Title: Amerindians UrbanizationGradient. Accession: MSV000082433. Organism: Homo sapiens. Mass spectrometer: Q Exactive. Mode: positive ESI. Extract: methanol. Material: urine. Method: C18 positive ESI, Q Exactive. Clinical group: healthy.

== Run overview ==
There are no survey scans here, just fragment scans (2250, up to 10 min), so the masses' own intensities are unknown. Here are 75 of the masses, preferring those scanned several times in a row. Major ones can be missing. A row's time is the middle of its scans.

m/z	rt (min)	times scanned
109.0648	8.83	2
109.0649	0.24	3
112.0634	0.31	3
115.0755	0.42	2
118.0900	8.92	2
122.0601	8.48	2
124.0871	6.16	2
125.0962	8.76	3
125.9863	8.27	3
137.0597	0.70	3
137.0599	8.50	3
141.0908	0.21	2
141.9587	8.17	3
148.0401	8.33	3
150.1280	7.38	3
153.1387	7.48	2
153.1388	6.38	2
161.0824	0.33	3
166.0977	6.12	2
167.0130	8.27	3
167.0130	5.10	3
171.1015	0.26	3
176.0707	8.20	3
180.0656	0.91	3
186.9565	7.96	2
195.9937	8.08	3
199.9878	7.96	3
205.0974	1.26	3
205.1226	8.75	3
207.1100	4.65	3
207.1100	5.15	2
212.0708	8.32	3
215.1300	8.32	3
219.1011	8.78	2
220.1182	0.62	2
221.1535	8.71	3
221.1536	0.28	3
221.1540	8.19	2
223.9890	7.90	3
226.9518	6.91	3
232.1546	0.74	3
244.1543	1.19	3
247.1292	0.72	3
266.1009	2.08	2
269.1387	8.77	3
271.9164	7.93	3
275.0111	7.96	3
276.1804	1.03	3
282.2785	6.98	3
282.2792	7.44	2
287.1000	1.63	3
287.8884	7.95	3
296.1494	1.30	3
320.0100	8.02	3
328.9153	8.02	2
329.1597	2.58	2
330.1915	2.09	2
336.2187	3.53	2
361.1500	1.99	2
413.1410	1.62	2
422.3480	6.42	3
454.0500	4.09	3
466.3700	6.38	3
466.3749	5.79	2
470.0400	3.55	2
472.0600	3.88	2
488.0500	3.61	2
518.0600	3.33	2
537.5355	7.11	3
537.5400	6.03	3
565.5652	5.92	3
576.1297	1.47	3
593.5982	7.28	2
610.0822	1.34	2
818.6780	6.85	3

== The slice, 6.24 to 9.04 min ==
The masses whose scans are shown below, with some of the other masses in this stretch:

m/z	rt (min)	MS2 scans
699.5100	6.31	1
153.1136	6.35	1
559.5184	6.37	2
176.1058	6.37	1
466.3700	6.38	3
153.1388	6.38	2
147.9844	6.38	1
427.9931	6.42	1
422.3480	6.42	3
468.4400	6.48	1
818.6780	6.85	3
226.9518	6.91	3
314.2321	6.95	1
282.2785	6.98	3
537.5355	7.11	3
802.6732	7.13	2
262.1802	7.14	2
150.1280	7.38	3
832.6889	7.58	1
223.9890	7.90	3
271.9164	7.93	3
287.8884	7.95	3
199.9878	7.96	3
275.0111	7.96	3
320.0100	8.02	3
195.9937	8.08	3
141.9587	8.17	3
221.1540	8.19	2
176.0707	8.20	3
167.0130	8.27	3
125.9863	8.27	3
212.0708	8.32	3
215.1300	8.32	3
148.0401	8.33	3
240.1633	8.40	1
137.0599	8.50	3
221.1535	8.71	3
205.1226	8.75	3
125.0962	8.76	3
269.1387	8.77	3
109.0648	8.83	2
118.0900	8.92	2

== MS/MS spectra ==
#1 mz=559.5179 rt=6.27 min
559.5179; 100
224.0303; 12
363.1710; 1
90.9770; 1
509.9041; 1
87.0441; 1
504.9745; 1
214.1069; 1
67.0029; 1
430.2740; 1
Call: Ion formula C34H68N2NaO2+; adduct and structure open. This ion alone may not settle the call.

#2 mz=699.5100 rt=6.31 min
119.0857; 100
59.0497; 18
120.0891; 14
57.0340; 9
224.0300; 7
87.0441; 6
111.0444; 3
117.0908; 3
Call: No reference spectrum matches. Formula: undetermined. By mass alone: 119.0857 C9H11+, 87.0441 C4H7O2+, 59.0497 C3H7O+, 57.0340 C3H5O+.

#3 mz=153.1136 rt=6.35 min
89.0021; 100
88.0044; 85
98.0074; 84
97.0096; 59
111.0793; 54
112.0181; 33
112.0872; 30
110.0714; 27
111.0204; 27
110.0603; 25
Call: Best ion formula, uncertain: C7H13N4+.

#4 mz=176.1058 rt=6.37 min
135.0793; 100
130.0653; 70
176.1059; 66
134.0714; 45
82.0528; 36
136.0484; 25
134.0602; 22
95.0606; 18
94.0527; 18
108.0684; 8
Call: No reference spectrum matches. Formula: undetermined. By mass alone: 134.0714 C7H8N3+, 130.0653 C9H8N+. Possible markers: 130.0653 (indole methylene).

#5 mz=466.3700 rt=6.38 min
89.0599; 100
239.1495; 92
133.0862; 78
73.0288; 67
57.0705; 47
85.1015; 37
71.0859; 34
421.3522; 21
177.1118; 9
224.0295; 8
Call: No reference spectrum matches. Formula: undetermined. By mass alone: 133.0862 C6H13O3+, 89.0599 C4H9O2+, 85.1015 C6H13+, 73.0288 C3H5O2+, 71.0859 C5H11+, 57.0705 C4H9+. Possible markers: 133.0862 (polyethylene glycol unit), 89.0599 (polyethylene glycol unit).

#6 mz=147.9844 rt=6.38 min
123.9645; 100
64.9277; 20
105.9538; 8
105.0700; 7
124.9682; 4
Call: Likely inorganic or metal-containing ion. Estimated probability 0.80.

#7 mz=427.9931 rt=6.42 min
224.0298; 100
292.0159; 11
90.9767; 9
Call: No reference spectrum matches. Formula: undetermined.

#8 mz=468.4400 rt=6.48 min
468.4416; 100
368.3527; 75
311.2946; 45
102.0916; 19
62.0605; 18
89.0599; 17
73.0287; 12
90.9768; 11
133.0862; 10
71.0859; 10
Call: Ion C29H58NO3+, likely [M+H]+ of C29H57NO3; structure open. Estimated probability 0.91. Class: Fatty Acyls.
Annotated peaks:
- 62.0605 C2H8NO+
- 71.0859 C5H11+
- 73.0287 C3H5O2+
- 102.0916 C5H12NO+
- 311.2946 C20H39O2+ loss of C9H19NO
- 368.3527 C23H46NO2+ loss of C6H12O
- 468.4416 precursor
Structure candidates for C29H57NO3 [M+H]+, most likely first:
- CCCCCCCCCCCCCCCCCC(=O)OCCN1C(C)(C)CC(O)CC1(C)C 0.50
- other 0.50

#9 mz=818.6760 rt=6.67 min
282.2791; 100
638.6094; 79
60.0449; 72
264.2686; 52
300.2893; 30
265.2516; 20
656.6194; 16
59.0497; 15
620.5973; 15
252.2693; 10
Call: Ion C46H92NO10+, likely [M+H]+ of C46H91NO10; structure open. Estimated probability 0.97. Class: Sphingolipids.
Annotated peaks:
- 59.0497 C3H7O+
- 60.0449 C2H6NO+
- 252.2693 C17H34N+
- 264.2686 C18H34N+
- 265.2516 C18H33O+
- 282.2791 C18H36NO+
- 300.2893 C18H38NO2+
- 620.5973 C40H78NO3+ loss of C6H14O7
- 638.6094 C40H80NO4+ loss of C6H12O6
- 656.6194 C40H82NO5+ loss of C6H10O5

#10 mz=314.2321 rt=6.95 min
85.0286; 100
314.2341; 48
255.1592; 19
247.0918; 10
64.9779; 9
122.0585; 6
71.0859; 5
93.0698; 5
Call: Ion formula C17H32NO4+; adduct and structure open. Estimated probability 1.00. Class: Fatty Acyls.
Annotated peaks:
- 71.0859 C5H11+
- 85.0286 C4H5O2+
- 93.0698 C7H9+
- 255.1592 C14H23O4+ loss of C3H9N
- 314.2341 precursor

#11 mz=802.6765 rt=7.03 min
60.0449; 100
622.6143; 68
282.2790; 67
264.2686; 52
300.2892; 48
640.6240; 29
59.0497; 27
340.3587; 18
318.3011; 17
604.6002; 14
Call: Ion C46H92NO9+, likely [M+H]+ of C46H91NO9; structure open. Estimated probability 0.95. Class: Fatty Acyls.
Annotated peaks:
- 59.0497 C3H7O+
- 60.0449 C2H6NO+
- 264.2686 C18H34N+
- 282.2790 C18H36NO+
- 300.2892 C18H38NO2+
- 318.3011 C18H40NO3+
- 340.3587 C22H46NO+
- 622.6143 C40H80NO3+ loss of C6H12O6
- 640.6240 C40H82NO4+ loss of C6H10O5

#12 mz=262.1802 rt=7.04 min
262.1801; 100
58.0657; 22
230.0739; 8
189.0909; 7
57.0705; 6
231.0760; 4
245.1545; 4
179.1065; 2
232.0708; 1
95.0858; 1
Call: Ion formula C16H24NO2+; adduct and structure open. Estimated probability 0.99.
Annotated peaks:
- 57.0705 C4H9+
- 58.0657 C3H8N+
- 95.0858 C7H11+ loss of C9H13NO2
- 179.1065 C11H15O2+ loss of C5H9N
- 189.0909 C12H13O2+ loss of C4H11N
- 245.1545 C16H21O2+ loss of NH3
- 262.1801 precursor

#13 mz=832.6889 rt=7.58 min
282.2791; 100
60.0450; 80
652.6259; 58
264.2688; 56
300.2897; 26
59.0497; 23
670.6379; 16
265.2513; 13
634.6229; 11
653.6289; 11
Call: Ion C47H94NO10+, likely [M+H]+ of C47H93NO10; structure open. Estimated probability 0.97. Class: Sphingolipids.
Annotated peaks:
- 59.0497 C3H7O+
- 60.0450 C2H6NO+
- 264.2688 C18H34N+
- 282.2791 C18H36NO+
- 300.2897 C18H38NO2+
- 652.6259 C41H82NO4+ loss of C6H12O6
- 670.6379 C41H84NO5+ loss of C6H10O5

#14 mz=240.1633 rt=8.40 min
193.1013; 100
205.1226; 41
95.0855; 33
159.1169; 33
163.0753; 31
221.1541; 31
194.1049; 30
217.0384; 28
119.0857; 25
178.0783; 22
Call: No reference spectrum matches. Formula: undetermined.

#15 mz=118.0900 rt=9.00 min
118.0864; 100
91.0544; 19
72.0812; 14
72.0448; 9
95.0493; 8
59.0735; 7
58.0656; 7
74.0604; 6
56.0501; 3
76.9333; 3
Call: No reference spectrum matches. Formula: undetermined.

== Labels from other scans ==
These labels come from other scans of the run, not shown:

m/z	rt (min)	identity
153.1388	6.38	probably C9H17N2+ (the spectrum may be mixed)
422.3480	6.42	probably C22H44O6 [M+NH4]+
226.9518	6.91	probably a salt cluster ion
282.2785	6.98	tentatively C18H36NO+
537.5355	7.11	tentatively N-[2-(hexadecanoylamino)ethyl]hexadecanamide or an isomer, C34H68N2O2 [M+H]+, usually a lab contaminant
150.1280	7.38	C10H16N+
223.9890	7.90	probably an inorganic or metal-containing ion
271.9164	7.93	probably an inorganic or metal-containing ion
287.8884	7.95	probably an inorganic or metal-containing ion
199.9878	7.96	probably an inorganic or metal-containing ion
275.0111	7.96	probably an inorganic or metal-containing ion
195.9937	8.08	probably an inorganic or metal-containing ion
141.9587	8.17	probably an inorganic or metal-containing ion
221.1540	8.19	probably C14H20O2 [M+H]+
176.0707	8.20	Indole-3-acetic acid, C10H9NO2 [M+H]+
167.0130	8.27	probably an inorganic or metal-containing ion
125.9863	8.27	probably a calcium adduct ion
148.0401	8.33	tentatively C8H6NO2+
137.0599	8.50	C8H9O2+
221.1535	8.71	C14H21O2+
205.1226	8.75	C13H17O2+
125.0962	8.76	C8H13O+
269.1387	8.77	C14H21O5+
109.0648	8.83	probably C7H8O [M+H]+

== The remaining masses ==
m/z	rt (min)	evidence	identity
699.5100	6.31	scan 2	not assigned
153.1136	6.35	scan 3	tentatively C7H13N4+
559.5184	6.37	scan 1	probably C34H68N2NaO2+
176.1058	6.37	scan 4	not assigned
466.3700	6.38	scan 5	not assigned
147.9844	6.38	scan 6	probably an inorganic or metal-containing ion
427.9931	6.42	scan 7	not assigned
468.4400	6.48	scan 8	probably C29H57NO3 [M+H]+
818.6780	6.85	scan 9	probably C46H91NO10 [M+H]+
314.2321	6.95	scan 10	C17H32NO4+
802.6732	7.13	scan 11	probably C46H91NO9 [M+H]+
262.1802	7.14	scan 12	C16H24NO2+
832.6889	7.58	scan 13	probably C47H93NO10 [M+H]+
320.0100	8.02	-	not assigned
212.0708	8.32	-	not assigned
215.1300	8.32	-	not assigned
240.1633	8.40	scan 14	not assigned
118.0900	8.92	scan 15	not assigned